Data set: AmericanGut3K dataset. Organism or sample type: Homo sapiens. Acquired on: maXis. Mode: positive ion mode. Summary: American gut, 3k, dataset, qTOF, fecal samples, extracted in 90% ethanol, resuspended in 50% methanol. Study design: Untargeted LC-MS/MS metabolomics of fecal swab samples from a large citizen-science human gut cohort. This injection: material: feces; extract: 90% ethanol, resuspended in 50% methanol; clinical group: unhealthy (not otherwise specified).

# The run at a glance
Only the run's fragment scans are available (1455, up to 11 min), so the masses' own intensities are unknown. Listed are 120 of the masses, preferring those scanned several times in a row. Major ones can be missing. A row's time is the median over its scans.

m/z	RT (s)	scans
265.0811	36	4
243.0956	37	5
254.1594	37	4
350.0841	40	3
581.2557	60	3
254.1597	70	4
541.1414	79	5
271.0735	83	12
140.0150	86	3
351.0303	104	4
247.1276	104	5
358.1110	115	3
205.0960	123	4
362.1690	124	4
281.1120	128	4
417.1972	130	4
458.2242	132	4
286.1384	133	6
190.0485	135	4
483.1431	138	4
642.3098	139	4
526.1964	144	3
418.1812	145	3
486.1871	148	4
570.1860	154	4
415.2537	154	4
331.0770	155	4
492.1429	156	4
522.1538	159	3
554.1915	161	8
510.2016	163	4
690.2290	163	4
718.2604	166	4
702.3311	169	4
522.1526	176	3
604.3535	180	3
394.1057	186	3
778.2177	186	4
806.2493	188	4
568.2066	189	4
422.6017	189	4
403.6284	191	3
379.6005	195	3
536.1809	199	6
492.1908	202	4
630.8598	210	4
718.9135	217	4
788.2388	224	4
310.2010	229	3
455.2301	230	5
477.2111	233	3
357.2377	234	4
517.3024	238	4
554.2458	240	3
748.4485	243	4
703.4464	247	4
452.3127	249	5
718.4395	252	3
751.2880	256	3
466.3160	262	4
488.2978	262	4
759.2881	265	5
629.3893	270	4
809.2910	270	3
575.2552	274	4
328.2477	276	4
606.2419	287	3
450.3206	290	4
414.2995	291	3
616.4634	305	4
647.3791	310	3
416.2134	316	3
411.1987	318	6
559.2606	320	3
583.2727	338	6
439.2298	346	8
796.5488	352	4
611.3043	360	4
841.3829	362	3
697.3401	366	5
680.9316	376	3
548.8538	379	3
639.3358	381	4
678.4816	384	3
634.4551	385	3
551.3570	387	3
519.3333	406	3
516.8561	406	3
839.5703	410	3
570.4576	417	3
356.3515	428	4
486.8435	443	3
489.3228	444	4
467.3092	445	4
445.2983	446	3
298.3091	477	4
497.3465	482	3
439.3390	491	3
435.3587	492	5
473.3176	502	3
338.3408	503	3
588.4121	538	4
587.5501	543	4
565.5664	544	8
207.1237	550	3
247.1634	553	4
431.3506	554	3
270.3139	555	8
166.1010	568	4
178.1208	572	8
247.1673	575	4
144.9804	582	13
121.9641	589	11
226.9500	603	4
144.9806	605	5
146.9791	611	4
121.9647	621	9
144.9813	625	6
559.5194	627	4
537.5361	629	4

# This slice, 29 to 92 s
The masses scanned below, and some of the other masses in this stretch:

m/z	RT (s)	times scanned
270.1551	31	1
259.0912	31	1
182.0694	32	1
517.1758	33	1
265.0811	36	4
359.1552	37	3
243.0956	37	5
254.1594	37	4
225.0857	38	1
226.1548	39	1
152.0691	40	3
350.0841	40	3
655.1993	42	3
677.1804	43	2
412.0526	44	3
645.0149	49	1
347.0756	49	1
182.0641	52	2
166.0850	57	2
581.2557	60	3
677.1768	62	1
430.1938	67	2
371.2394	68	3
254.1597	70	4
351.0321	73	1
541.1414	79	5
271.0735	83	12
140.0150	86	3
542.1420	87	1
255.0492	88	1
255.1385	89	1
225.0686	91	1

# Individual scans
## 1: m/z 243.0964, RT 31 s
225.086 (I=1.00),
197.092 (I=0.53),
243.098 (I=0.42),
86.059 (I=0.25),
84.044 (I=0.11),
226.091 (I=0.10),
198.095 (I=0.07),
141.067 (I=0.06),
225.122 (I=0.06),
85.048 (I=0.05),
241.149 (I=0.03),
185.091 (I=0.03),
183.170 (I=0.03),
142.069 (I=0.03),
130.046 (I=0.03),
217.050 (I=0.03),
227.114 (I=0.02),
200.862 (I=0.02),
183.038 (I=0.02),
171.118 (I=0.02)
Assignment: Losses from the precursor: H2O to 225.086, CH2O2 to 197.092. Candidate ion formulas, none certain: C10H15N2O5+ 0.88. The first would be C10H14N2O5 as [M+H]+. Under C10H15N2O5+: fragments: 225.086 C10H13N2O4+, 197.092 C9H13N2O3+, 86.059 C4H8NO+, 84.044 C4H6NO+. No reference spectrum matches.

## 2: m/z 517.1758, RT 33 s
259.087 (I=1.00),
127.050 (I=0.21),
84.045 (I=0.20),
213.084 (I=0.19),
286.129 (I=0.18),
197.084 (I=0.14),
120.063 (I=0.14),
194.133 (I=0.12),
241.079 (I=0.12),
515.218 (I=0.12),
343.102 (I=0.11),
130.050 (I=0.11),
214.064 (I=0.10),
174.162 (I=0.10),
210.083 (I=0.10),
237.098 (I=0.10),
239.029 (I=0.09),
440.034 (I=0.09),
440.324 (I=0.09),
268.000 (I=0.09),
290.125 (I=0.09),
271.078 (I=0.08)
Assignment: By mass alone: 130.050 C5H8NO3+, 84.045 C4H6NO+. Often a marker: 84.045 (glutamate or glutamine fragment); isomers are possible. Formula: undetermined. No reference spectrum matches.

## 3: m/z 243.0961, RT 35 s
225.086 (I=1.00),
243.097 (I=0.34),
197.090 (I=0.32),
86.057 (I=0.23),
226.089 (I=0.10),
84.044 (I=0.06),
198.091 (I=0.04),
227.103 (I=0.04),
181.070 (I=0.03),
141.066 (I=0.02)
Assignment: Losses from the precursor: H2O to 225.086, CH2O2 to 197.090. By mass alone: 84.044 C4H6NO+. Formula: undetermined. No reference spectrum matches.

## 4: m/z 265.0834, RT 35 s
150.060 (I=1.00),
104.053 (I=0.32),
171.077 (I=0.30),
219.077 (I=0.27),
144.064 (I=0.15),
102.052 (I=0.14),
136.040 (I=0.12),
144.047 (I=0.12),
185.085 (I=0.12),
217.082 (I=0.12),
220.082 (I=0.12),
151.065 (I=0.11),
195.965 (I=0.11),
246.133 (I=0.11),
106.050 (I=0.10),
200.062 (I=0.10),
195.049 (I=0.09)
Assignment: Losses from the precursor: CH2O2 to 219.077, C5H7NO3 to 136.040. By mass alone: 106.050 C3H8NO3+. Formula: undetermined. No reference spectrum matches.

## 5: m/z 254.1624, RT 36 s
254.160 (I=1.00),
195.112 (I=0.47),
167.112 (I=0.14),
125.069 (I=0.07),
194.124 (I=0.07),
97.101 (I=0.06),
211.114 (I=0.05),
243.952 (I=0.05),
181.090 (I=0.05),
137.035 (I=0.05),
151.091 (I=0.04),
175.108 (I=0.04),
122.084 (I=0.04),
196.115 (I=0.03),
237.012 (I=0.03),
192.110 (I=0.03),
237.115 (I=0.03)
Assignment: C11H20N5O2+; most likely C11H19N5O2 as [M+H]+. No structure assigned. A better scan would help confirm this.
Peak assignments: 97.101 C7H13+ (loss of C4H7N5O2); 137.035 C6H5N2O2+ (loss of C5H15N3); 195.112 C10H15N2O2+ (loss of CH5N3); 254.160 precursor
Possible structures for C11H19N5O2 [M+H]+ (probability): Verpacamide A, NC(N)=NCCCC1NC(=O)C2CCCN2C1=O: 33%; not listed: 67%

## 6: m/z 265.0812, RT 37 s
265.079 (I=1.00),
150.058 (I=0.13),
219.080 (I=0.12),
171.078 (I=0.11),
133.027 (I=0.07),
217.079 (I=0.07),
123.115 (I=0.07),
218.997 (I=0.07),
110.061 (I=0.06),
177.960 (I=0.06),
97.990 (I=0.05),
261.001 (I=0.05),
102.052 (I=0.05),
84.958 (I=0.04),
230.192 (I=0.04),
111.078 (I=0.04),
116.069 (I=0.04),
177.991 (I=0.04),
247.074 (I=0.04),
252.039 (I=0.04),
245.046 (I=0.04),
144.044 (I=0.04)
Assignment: Ion formula probably C10H14N2NaO5+. A better scan would help confirm this.

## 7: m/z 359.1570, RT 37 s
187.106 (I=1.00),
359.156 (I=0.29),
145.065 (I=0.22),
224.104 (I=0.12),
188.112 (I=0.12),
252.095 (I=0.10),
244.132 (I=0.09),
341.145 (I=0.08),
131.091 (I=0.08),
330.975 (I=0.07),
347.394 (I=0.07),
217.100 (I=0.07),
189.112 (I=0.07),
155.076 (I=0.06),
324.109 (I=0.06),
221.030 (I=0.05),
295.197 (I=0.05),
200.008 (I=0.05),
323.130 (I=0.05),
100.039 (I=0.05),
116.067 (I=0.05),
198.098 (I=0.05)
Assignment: Formula: undetermined. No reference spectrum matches.

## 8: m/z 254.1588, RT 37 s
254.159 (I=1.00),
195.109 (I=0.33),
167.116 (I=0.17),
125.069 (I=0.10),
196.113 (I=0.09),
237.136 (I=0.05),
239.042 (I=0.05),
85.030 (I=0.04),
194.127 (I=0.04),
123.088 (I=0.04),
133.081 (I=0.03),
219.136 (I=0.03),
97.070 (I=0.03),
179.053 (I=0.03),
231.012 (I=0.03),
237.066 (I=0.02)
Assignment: Ion formula probably C10H24NO6+. The call may need more than this one scan.

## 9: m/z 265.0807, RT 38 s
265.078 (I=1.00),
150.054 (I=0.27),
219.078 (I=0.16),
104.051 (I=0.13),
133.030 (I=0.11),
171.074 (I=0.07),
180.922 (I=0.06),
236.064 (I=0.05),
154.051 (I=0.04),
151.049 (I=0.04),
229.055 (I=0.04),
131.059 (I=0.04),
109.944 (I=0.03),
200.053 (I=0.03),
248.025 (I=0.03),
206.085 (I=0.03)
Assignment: Ion formula probably C10H14N2NaO5+. A better scan would help confirm this.

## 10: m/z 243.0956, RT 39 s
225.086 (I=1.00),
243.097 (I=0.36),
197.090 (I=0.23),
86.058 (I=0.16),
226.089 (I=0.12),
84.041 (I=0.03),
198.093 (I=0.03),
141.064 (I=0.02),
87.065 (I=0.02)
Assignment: Ion formula probably C8H16N2NaO5+. This ion alone may not settle the call.

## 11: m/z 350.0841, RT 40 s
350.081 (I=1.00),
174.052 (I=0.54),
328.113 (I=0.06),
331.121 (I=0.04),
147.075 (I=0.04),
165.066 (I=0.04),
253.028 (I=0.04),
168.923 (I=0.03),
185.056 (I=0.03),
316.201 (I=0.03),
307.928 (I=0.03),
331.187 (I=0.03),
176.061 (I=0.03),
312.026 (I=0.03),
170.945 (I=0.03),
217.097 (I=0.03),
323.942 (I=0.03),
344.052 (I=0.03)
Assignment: Tentatively Acetaminophen glucuronide, CC(=O)Nc1ccc(OC2OC(C(=O)O)C(O)C(O)C2O)cc1 or a related isomer (C14H17NO8, [M+Na]+).
Peak assignments: 174.052 C8H9NNaO2+ (loss of C6H8O6); 185.056 C10H10NaO2+ (loss of C4H7NO6); 350.081 precursor
Possible structures for C14H17NO8 [M+Na]+ (probability): Acetaminophen glucuronide, CC(=O)Nc1ccc(OC2OC(C(=O)O)C(O)C(O)C2O)cc1: 39%; CC(=O)Nc1cccc(OC2OC(C(=O)O)C(O)C(O)C2O)c1 (in silico): 3%; not listed: 58%

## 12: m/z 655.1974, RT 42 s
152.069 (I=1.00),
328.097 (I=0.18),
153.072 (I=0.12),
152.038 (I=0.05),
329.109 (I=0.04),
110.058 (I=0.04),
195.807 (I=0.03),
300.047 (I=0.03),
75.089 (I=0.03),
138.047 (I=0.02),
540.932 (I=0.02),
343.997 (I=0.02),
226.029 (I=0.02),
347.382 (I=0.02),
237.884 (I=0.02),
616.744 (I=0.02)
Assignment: Ion formula probably C28H35N2O16+. This ion alone may not settle the call.

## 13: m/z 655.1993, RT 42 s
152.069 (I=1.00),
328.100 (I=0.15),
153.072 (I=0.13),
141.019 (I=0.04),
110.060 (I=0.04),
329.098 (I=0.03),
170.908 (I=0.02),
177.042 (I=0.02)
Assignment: Ion formula C28H35N2O16+; adduct and structure open.

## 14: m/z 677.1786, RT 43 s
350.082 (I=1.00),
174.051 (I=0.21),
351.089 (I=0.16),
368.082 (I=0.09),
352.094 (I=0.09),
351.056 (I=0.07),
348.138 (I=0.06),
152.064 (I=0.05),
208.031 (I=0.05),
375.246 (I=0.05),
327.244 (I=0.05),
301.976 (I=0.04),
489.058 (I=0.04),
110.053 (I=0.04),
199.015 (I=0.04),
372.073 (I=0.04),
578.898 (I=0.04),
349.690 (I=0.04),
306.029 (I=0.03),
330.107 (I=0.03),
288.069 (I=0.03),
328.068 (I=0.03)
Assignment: Appears at about the same time as scan 11, and the two masses fit one molecule, C14H17NO8, as [M+Na]+ there and [2M+Na]+ here. That would make the ion C28H34N2NaO16+.
Peak assignments: 327.244 C21H31N2O+; 348.138 C25H18NO+; 368.082 C12H18NO12+

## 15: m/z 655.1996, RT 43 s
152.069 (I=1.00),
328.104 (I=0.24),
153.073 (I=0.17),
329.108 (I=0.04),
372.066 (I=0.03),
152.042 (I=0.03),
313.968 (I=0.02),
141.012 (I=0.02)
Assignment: Ion formula probably C28H35N2O16+. This ion alone may not settle the call.

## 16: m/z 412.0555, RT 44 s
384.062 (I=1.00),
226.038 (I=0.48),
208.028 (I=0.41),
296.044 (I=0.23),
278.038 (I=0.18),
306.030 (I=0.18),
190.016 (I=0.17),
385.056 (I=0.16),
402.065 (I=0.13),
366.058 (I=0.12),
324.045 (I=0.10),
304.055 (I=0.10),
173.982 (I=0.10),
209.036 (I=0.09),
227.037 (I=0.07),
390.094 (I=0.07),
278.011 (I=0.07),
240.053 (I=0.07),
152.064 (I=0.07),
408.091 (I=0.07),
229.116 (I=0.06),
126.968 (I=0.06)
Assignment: Formula: undetermined. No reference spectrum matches.

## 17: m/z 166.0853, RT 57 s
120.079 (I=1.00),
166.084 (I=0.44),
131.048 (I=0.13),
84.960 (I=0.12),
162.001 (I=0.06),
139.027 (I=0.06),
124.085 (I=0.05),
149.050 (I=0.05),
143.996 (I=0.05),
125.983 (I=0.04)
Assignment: Ion formula probably C9H12NO2+. A better scan would help confirm this.

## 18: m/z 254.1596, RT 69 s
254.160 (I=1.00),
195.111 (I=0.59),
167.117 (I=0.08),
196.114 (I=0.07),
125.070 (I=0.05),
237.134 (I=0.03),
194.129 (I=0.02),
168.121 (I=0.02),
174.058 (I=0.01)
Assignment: Tentatively Verpacamide A, NC(N)=NCCCC1NC(=O)C2CCCN2C1=O or a related isomer (C11H19N5O2, [M+H]+). Likely class: Carboxylic acids and derivatives.
Peak assignments: 125.070 C6H9N2O+ (loss of C5H11N3O); 167.117 C9H15N2O+ (loss of C2H5N3O); 195.111 C8H13N5O+•; 237.134 C11H17N4O2+ (loss of NH3); 254.160 precursor

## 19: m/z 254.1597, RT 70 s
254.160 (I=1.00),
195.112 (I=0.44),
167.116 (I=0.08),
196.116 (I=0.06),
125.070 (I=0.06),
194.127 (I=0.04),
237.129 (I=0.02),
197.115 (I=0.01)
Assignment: Tentatively Verpacamide A, NC(N)=NCCCC1NC(=O)C2CCCN2C1=O or a related isomer (C11H19N5O2, [M+H]+). Likely class: Carboxylic acids and derivatives.
Peak assignments: 125.070 C6H9N2O+ (loss of C5H11N3O); 167.116 C7H13N5+•; 194.127 C10H16N3O+ (loss of CH4N2O); 195.112 C10H15N2O2+ (loss of CH5N3); 254.160 precursor

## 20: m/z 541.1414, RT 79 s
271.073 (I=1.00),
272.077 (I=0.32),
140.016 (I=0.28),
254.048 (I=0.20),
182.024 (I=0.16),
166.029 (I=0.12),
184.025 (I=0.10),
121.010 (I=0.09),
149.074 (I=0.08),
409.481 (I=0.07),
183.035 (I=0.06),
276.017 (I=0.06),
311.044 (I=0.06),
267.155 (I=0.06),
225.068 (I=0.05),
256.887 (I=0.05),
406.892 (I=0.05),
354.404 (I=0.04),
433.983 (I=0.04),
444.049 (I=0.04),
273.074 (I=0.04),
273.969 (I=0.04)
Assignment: Ion formula probably C22H29N4O8S2+. A better scan would help confirm this.
Peak assignments: 121.010 C7H5S+; 140.016 C6H6NOS+; 149.074 C5H13N2OS+; 184.025 C8H10NS2+; 225.068 C10H13N2O2S+; 254.048 C11H12NO4S+; 271.073 C11H15N2O4S+; 273.969 C5H8NO8S2+; 276.017 C9H10NO7S+; 311.044 C11H11N4O5S+; 444.049 C16H18N3O8S2+ (loss of C6H11N)

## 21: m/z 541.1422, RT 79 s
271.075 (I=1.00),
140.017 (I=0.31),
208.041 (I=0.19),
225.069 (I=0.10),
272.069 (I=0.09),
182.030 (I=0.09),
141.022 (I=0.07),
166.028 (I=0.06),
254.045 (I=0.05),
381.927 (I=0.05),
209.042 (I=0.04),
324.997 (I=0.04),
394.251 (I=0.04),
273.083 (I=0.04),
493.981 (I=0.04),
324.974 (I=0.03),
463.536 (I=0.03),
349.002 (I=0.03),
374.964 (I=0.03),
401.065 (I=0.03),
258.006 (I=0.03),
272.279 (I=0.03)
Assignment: Ion formula probably C22H29N4O8S2+. A better scan would help confirm this.
Peak assignments: 140.017 C6H6NOS+; 254.045 C14H8NO4+

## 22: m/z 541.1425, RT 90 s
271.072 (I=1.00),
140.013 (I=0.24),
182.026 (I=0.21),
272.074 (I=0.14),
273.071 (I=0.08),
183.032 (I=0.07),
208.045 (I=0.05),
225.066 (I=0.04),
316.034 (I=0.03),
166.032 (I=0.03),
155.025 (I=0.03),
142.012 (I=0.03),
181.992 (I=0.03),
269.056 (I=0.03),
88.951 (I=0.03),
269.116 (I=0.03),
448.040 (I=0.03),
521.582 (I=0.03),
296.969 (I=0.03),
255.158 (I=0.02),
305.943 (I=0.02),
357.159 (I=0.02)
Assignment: Ion formula C22H29N4O8S2+; adduct and structure open. A better scan would help confirm this.
Peak assignments: 182.026 C8H8NO2S+; 271.072 C14H11N2O4+

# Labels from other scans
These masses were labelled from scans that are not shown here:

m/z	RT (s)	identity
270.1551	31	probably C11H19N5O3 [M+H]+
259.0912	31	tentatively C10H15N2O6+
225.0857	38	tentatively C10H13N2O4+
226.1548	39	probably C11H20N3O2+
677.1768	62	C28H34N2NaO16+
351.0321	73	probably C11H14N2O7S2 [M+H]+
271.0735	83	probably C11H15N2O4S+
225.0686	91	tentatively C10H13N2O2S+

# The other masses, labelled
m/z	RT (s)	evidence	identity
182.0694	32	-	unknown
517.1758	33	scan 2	unknown
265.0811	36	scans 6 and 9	tentatively C10H14N2NaO5+
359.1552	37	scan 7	unknown
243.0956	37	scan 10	tentatively C8H16N2NaO5+
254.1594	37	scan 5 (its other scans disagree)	probably C11H19N5O2 [M+H]+
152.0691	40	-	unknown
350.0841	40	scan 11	tentatively Acetaminophen glucuronide or an isomer, C14H17NO8 [M+Na]+
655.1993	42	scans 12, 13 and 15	tentatively C28H35N2O16+
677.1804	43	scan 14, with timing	probably [2M+Na]+ of the molecule that gives 350.0841 (tentatively Acetaminophen glucuronide or an isomer)
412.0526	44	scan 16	unknown
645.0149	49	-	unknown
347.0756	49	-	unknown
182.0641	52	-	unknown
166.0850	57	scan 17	tentatively C9H12NO2+
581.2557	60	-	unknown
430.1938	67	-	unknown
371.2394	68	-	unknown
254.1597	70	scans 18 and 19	tentatively Verpacamide A or an isomer, C11H19N5O2 [M+H]+
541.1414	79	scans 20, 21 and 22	tentatively C22H29N4O8S2+
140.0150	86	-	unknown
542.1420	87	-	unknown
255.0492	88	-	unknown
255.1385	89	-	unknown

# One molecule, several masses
- At 40 s, 2 masses probably come from one molecule, tentatively Acetaminophen glucuronide or an isomer (C14H17NO8): 350.0841 [M+Na]+ and 677.1804 [2M+Na]+.